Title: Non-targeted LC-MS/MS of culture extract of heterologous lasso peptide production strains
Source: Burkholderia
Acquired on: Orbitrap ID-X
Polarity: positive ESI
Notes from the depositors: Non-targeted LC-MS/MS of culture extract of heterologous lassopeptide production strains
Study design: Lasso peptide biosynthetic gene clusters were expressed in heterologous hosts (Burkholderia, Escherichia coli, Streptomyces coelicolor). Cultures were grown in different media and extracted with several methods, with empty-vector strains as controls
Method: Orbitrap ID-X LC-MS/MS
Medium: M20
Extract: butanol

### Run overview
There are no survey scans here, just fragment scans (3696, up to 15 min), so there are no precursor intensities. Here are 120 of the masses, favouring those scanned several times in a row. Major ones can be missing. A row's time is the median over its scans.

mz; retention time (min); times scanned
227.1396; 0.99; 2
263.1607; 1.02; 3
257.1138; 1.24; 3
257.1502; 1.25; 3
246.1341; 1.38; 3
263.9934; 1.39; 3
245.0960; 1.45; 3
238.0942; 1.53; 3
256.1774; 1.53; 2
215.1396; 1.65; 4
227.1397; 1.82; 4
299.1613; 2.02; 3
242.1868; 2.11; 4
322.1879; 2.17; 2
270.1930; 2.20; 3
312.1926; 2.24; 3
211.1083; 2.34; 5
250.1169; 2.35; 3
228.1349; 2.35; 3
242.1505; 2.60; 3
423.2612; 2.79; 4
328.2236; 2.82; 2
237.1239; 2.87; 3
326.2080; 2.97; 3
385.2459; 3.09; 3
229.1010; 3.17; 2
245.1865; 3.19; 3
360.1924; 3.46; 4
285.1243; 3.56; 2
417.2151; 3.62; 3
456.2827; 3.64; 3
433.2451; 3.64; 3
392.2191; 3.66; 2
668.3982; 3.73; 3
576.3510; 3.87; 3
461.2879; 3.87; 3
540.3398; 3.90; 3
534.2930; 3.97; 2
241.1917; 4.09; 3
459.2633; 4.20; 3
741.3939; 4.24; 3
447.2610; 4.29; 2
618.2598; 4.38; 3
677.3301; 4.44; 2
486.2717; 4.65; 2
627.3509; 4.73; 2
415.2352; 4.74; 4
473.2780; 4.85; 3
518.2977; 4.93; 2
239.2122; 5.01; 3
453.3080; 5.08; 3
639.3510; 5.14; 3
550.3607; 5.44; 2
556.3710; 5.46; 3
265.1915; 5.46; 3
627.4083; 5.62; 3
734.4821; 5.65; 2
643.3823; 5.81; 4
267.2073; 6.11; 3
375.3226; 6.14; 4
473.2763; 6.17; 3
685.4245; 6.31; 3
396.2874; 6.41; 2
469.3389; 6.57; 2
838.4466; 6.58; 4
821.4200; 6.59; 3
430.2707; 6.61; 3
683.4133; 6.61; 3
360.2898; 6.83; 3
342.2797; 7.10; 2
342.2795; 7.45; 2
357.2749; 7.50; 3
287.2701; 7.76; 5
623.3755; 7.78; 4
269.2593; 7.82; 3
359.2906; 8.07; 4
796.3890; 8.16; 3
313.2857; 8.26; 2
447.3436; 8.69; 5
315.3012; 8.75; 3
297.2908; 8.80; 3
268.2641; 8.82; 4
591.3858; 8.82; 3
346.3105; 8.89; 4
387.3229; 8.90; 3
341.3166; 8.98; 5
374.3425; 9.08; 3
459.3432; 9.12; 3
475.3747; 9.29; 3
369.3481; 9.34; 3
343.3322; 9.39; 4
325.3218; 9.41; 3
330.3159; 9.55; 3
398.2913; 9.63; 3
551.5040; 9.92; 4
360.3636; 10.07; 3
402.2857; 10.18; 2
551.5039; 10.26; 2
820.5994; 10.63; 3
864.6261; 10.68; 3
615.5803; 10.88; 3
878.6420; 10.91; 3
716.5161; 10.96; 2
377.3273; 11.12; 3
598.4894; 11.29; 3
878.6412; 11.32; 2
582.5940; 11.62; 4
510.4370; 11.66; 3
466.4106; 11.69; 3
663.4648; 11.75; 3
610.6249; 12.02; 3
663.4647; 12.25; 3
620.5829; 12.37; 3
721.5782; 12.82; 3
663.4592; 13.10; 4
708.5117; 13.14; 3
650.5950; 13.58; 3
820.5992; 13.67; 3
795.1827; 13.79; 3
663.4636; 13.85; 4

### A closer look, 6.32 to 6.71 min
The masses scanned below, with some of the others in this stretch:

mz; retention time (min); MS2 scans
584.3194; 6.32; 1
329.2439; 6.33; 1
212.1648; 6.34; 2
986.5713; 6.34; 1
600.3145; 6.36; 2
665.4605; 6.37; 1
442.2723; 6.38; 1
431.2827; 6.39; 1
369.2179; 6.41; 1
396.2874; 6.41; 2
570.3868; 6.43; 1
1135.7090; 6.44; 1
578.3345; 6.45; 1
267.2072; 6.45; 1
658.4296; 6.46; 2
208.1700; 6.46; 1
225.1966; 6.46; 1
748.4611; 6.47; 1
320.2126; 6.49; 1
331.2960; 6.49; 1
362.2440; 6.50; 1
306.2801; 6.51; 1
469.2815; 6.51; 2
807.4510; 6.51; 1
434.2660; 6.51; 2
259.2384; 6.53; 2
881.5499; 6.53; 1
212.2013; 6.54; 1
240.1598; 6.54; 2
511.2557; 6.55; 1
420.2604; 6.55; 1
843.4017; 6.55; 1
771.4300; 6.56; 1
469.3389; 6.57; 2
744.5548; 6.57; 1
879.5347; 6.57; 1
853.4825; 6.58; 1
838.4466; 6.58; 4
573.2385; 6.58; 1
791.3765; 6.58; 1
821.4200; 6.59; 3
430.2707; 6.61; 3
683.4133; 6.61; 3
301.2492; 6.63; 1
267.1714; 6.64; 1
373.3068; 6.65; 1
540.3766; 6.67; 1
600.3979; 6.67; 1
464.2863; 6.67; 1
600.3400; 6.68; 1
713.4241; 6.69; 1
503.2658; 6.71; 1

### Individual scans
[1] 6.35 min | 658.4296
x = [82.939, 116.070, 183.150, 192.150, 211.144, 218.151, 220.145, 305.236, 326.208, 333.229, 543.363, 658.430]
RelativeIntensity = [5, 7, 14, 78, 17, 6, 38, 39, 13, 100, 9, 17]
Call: Best ion formula, uncertain: C34H56N7O6+. Another ion of the same compound would help confirm this.
Peak formulas, by exact mass: 116.070 = C5H10NO2+; 183.150 = C10H19N2O+; 192.150 = C11H18N3+; 211.144 = C11H19N2O2+; 220.145 = C12H18N3O+; 305.236 = C19H31NO2+•; 333.229 = C18H29N4O2+; 543.363 = C29H47N6O4+; 658.430 = C34H56N7O6+ (precursor)

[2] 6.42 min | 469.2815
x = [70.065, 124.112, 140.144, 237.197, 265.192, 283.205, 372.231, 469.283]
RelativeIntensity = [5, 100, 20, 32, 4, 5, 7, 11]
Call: Formula candidates: C26H37N4O4+, score 0.17. Fragments with one fitting formula: 140.144 C9H18N+, 124.112 C8H14N+, 70.065 C4H8N+.

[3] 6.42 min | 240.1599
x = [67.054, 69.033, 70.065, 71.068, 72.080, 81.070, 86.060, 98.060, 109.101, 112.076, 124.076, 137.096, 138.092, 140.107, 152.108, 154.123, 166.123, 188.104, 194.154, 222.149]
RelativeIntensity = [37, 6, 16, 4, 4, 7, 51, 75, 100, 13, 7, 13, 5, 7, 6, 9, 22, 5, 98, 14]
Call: Likely formula C13H21NO3 ([M+H]+, ion C13H22NO3+).
Peak formulas, by exact mass: 67.054 = C5H7+; 69.033 = C4H5O+; 70.065 = C4H8N+; 72.080 = C4H10N+; 81.070 = C6H9+; 86.060 = C4H8NO+; 98.060 = C5H8NO+; 109.101 = C8H13+; 112.076 = C6H10NO+; 124.076 = C7H10NO+; 137.096 = C9H13O+; 138.092 = C8H12NO+; 140.107 = C8H14NO+; 154.123 = C9H16NO+ loss of C4H6O2; 166.123 = C10H16NO+ loss of C3H6O2; 194.154 = C12H20NO+ loss of CH2O2; 222.149 = C13H20NO2+ loss of H2O

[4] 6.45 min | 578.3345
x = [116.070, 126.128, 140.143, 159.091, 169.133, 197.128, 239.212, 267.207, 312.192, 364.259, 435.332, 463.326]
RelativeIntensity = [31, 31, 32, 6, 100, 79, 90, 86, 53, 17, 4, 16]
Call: Best ion formula, uncertain: C32H44N5O5+.
Peak formulas, by exact mass: 116.070 = C5H10NO2+; 126.128 = C8H16N+; 140.143 = C9H18N+; 159.091 = C10H11N2+; 169.133 = C9H17N2O+; 197.128 = C10H17N2O2+; 239.212 = C14H27N2O+; 267.207 = C15H27N2O2+; 312.192 = C15H26N3O4+; 364.259 = C20H34N3O3+

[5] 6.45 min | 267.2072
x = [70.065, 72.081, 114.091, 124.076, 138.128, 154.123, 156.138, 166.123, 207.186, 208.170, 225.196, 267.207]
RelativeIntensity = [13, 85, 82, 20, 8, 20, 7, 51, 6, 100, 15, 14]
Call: Composition C15H27N2O2+; not identified further.
Peak formulas, by exact mass: 70.065 = C4H8N+; 72.081 = C4H10N+; 114.091 = C6H12NO+; 124.076 = C7H10NO+; 138.128 = C9H16N+; 154.123 = C9H16NO+; 156.138 = C9H18NO+; 166.123 = C10H16NO+; 207.186 = C13H23N2+ loss of C2H4O2; 208.170 = C13H22NO+ loss of C2H5NO; 225.196 = C13H25N2O+ loss of C2H2O; 267.207 = C15H27N2O2+ (precursor)

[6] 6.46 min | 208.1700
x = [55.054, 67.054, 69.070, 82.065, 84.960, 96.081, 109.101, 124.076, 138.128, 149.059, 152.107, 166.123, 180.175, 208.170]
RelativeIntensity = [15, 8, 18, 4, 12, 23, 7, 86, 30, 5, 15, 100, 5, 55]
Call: Composition C13H22NO+; not identified further.
Peak formulas, by exact mass: 55.054 = C4H7+; 67.054 = C5H7+; 69.070 = C5H9+; 82.065 = C5H8N+; 96.081 = C6H10N+; 109.101 = C8H13+ loss of C5H9NO; 124.076 = C7H10NO+ loss of C6H12; 138.128 = C9H16N+ loss of C4H6O; 152.107 = C9H14NO+ loss of C4H8; 166.123 = C10H16NO+ loss of C3H6; 180.175 = C12H22N+ loss of CO; 208.170 = C13H22NO+ (precursor)

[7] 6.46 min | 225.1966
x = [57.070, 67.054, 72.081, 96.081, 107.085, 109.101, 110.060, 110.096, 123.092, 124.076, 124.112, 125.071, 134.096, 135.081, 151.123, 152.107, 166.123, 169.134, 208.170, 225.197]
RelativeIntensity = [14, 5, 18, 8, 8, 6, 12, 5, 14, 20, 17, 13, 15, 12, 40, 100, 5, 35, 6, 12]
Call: Composition C13H25N2O+; not identified further.
Peak formulas, by exact mass: 57.070 = C4H9+; 67.054 = C5H7+; 72.081 = C4H10N+; 96.081 = C6H10N+; 107.085 = C8H11+; 109.101 = C8H13+; 110.060 = C6H8NO+; 110.096 = C7H12N+; 123.092 = C7H11N2+; 124.076 = C7H10NO+; 124.112 = C8H14N+; 125.071 = C6H9N2O+; 151.123 = C9H15N2+ loss of C4H10O; 152.107 = C9H14NO+ loss of C4H11N; 166.123 = C10H16NO+ loss of C3H9N; 169.134 = C9H17N2O+ loss of C4H8; 208.170 = C13H22NO+ loss of NH3; 225.197 = C13H25N2O+ (precursor)

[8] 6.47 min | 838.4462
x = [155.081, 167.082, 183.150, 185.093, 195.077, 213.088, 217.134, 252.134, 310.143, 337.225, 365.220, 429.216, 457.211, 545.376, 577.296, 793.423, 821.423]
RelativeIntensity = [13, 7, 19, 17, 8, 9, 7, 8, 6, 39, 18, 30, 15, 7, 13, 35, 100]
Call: Likely formula C41H56N8O10 ([M+NH4]+, ion C41H60N9O10+).
Peak formulas, by exact mass: 155.081 = C7H11N2O2+; 167.082 = C8H11N2O2+; 183.150 = C10H19N2O+; 185.093 = C8H13N2O3+; 195.077 = C9H11N2O3+; 213.088 = C10H9N6+; 217.134 = C13H17N2O+; 252.134 = C12H18N3O3+; 310.143 = C19H20NO3+; 793.423 = C40H57N8O9+ loss of CH3NO; 821.423 = C41H57N8O10+ loss of NH3

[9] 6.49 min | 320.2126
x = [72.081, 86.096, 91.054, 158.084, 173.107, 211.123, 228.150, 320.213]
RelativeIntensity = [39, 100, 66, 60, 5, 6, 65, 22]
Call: Composition C21H26N3+; not identified further.
Peak formulas, by exact mass: 72.081 = C4H10N+; 86.096 = C5H12N+; 91.054 = C7H7+; 158.084 = C10H10N2+•; 173.107 = C11H13N2+; 211.123 = C14H15N2+; 228.150 = C14H18N3+ loss of C7H8; 320.213 = C21H26N3+ (precursor)

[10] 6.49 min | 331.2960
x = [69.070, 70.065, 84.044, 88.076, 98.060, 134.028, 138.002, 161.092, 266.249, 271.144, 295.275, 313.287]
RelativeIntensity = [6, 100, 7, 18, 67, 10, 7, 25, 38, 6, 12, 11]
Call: Best ion formula, uncertain: C18H39N2O3+.
Peak formulas, by exact mass: 69.070 = C5H9+; 70.065 = C4H8N+; 84.044 = C4H6NO+; 88.076 = C4H10NO+; 98.060 = C5H8NO+; 161.092 = C6H13N2O3+; 266.249 = C17H32NO+; 295.275 = C18H35N2O+ loss of 2 H2O

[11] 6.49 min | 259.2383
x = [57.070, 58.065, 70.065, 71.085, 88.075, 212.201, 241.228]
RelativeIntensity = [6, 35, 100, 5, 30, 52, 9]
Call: Likely formula C14H30N2O2 ([M+H]+, ion C14H31N2O2+).
Peak formulas, by exact mass: 57.070 = C4H9+; 58.065 = C3H8N+; 70.065 = C4H8N+; 71.085 = C5H11+; 88.075 = C4H10NO+; 212.201 = C13H26NO+ loss of CH5NO; 241.228 = C14H29N2O+ loss of H2O

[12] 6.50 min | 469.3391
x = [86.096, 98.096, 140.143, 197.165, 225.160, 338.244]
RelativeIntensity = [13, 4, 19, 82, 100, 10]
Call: Formula candidates: C24H45N4O5+, score 0.32. Fragments with one fitting formula: 140.143 C9H18N+, 86.096 C5H12N+.

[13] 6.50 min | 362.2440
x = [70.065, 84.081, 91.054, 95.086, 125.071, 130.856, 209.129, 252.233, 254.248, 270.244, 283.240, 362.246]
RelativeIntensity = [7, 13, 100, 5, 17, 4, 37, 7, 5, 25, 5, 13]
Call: Formula candidates: C20H32N3O3+, score 0.86. If right, neutral C20H31N3O3, [M+H]+. If C20H32N3O3+: peaks explained: 252.233 C16H30NO+, 209.129 C11H17N2O2+, 125.071 C6H9N2O+, 95.086 C7H11+, 91.054 C7H7+, 84.081 C5H10N+, 70.065 C4H8N+.

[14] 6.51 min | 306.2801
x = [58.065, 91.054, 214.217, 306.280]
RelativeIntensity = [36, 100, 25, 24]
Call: Likely formula C20H36NO ([M]+, ion C20H36NO+). Likely class: Benzene and substituted derivatives.
Chance of each structure for C20H36NO [M]+: CCCCCCCCCCCC[N+](C)(O)Cc1ccccc1 (in silico) (7%); C[N+](C)(CCCCCCCCCCCO)Cc1ccccc1 (in silico) (6%); something else (87%)
Peak formulas, by exact mass: 58.065 = C3H8N+; 91.054 = C7H7+; 214.217 = C13H28NO+ loss of C7H8; 306.280 = C20H36NO+ (precursor)

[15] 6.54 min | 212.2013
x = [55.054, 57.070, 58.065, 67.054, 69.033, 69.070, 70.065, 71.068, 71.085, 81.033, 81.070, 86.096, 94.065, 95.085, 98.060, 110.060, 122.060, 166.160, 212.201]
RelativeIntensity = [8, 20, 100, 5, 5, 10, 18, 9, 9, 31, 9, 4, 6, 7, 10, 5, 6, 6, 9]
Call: Likely formula C13H25NO ([M+H]+, ion C13H26NO+).
Chance of each structure for C13H25NO [M+H]+: N-ethenyl-N-methyldecanamide, C=CN(C)C(=O)CCCCCCCCC (4%); N-cyclopropyldecanamide, CCCCCCCCCC(=O)NC1CC1 (4%); N-prop-2-enyldecanamide, C=CCNC(=O)CCCCCCCCC (3%); something else (89%)
Peak formulas, by exact mass: 55.054 = C4H7+; 57.070 = C4H9+; 58.065 = C3H8N+; 67.054 = C5H7+; 69.033 = C4H5O+; 69.070 = C5H9+; 70.065 = C4H8N+; 71.085 = C5H11+; 81.033 = C5H5O+; 81.070 = C6H9+; 86.096 = C5H12N+; 94.065 = C6H8N+; 95.085 = C7H11+; 98.060 = C5H8NO+; 166.160 = C11H20N+ loss of C2H6O; 212.201 = C13H26NO+ (precursor)

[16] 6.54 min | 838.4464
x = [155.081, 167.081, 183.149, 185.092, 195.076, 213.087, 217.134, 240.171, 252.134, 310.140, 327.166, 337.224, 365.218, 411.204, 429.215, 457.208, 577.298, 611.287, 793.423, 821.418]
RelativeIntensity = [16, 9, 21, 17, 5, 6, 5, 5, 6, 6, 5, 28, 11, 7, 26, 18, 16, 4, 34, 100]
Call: Likely formula C41H56N8O10 ([M+NH4]+, ion C41H60N9O10+).
Peak formulas, by exact mass: 155.081 = C7H11N2O2+; 167.081 = C8H11N2O2+; 183.149 = C10H19N2O+; 185.092 = C8H13N2O3+; 195.076 = C9H11N2O3+; 213.087 = C9H13N2O4+; 217.134 = C13H17N2O+; 240.171 = C12H22N3O2+; 252.134 = C12H18N3O3+; 611.287 = C34H43O10+; 793.423 = C40H57N8O9+ loss of CH3NO; 821.418 = C41H57N8O10+ loss of NH3

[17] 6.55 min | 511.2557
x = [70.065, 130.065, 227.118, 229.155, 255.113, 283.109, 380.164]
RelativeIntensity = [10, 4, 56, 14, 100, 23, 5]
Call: Likely formula C27H34N4O6 ([M+H]+, ion C27H35N4O6+).
Peak formulas, by exact mass: 70.065 = C4H8N+; 130.065 = C9H8N+; 227.118 = C14H15N2O+; 229.155 = C11H21N2O3+; 255.113 = C15H15N2O2+; 283.109 = C16H15N2O3+; 380.164 = C26H22NO2+

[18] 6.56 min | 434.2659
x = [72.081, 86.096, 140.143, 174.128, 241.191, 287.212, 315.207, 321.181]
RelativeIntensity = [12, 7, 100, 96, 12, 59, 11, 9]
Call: Likely formula C23H35N3O5 ([M+H]+, ion C23H36N3O5+). Likely class: Carboxylic acids and derivatives.
Peak formulas, by exact mass: 72.081 = C4H10N+; 86.096 = C5H12N+; 140.143 = C9H18N+; 174.128 = C12H16N+; 241.191 = C13H25N2O2+; 287.212 = C18H27N2O+; 315.207 = C19H27N2O2+; 321.181 = C17H25N2O4+

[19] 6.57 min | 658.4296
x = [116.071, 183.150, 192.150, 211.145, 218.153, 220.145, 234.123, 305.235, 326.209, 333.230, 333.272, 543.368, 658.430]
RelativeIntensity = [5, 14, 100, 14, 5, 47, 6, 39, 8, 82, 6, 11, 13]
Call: Formula candidates: C33H60N3O10+, score 0.16. Fragments with one fitting formula: 116.071 C5H10NO2+.

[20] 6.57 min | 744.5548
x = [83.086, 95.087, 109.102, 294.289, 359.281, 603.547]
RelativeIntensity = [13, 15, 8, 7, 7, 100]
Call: Best ion formula, uncertain: C41H79NO8P+. Likely class: Glycerophospholipids.
Peak formulas, by exact mass: 83.086 = C6H11+; 603.547 = C36H76O4P+

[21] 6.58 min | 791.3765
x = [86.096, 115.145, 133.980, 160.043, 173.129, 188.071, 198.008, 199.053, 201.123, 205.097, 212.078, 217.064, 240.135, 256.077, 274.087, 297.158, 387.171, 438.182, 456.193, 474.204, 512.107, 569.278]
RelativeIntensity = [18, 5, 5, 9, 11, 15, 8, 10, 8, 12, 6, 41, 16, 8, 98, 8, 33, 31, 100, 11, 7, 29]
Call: Fragments with one fitting formula: 173.129 C8H17N2O2+, 86.096 C5H12N+. Possible markers: 86.096 (leucine or isoleucine immonium).

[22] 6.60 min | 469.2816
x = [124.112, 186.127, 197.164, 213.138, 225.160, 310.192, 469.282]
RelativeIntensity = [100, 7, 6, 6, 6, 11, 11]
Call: Formula candidates: C26H37N4O4+, score 0.18. Fragments with one fitting formula: 124.112 C8H14N+.

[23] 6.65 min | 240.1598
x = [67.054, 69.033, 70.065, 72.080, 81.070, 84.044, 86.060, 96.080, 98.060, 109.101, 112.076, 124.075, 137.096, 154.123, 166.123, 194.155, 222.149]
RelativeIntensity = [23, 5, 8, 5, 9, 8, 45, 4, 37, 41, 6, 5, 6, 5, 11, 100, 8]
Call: Likely formula C13H21NO3 ([M+H]+, ion C13H22NO3+).
Peak formulas, by exact mass: 67.054 = C5H7+; 69.033 = C4H5O+; 70.065 = C4H8N+; 72.080 = C4H10N+; 81.070 = C6H9+; 84.044 = C4H6NO+; 86.060 = C4H8NO+; 96.080 = C6H10N+; 98.060 = C5H8NO+; 109.101 = C8H13+; 112.076 = C6H10NO+; 124.075 = C7H10NO+; 137.096 = C9H13O+; 154.123 = C9H16NO+ loss of C4H6O2; 166.123 = C10H16NO+ loss of C3H6O2; 194.155 = C12H20NO+ loss of CH2O2; 222.149 = C13H20NO2+ loss of H2O

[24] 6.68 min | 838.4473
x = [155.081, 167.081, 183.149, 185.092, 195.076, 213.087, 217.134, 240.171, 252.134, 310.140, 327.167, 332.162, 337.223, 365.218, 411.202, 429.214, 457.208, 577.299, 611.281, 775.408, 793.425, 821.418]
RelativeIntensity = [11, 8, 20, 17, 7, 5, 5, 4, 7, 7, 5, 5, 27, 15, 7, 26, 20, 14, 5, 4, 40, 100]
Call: Likely formula C41H56N8O10 ([M+NH4]+, ion C41H60N9O10+).
Peak formulas, by exact mass: 155.081 = C7H11N2O2+; 167.081 = C8H11N2O2+; 183.149 = C10H19N2O+; 185.092 = C8H13N2O3+; 195.076 = C9H11N2O3+; 213.087 = C9H13N2O4+; 217.134 = C13H17N2O+; 240.171 = C12H22N3O2+; 252.134 = C12H18N3O3+; 793.425 = C40H57N8O9+ loss of CH3NO; 821.418 = C41H57N8O10+ loss of NH3

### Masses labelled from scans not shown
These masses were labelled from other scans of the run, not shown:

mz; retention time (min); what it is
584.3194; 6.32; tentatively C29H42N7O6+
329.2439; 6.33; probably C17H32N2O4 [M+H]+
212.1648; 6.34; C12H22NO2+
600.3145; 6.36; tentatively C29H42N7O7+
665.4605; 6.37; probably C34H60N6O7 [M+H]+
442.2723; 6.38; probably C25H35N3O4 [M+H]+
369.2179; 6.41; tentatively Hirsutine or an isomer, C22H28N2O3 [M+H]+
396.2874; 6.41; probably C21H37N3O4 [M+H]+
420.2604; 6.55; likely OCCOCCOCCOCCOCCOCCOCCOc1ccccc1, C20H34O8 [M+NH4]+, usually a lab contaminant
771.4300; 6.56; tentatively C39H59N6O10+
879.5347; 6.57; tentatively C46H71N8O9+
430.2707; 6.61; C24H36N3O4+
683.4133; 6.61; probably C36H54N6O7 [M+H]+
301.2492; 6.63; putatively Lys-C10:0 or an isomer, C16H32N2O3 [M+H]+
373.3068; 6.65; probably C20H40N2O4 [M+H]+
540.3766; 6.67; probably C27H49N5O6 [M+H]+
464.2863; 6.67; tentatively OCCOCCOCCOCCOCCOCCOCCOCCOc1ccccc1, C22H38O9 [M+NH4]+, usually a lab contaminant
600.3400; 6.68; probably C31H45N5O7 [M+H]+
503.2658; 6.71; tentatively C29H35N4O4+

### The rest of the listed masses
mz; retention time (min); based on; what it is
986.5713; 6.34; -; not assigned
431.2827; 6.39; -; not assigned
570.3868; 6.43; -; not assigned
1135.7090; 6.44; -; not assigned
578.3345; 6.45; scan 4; tentatively C32H44N5O5+
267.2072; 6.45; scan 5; C15H27N2O2+
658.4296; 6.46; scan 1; tentatively C34H56N7O6+
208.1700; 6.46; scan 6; C13H22NO+
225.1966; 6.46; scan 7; C13H25N2O+
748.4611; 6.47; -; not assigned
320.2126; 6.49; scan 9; C21H26N3+
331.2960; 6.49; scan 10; tentatively C18H39N2O3+
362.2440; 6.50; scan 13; not assigned
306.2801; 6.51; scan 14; probably C20H36NO [M]+
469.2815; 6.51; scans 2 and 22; not assigned
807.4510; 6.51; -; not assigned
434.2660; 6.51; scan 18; probably C23H35N3O5 [M+H]+
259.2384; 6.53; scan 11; probably C14H30N2O2 [M+H]+
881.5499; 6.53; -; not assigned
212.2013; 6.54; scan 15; probably C13H25NO [M+H]+
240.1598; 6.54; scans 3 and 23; probably C13H21NO3 [M+H]+
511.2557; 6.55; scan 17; probably C27H34N4O6 [M+H]+
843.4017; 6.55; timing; probably [M+Na]+ of the molecule that gives 838.4466 (C41H56N8O10)
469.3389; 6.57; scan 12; not assigned
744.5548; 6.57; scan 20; tentatively C41H79NO8P+
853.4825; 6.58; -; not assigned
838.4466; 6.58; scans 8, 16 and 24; probably C41H56N8O10 [M+NH4]+
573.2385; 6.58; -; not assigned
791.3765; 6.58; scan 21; not assigned
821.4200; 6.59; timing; probably [M+H]+ of the molecule that gives 838.4466 (C41H56N8O10)
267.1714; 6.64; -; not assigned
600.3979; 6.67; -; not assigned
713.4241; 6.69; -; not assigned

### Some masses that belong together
- At 6.58 min, 3 masses probably come from one molecule, C41H56N8O10: 838.4466 [M+NH4]+, 821.4200 [M+H]+ and 843.4017 [M+Na]+.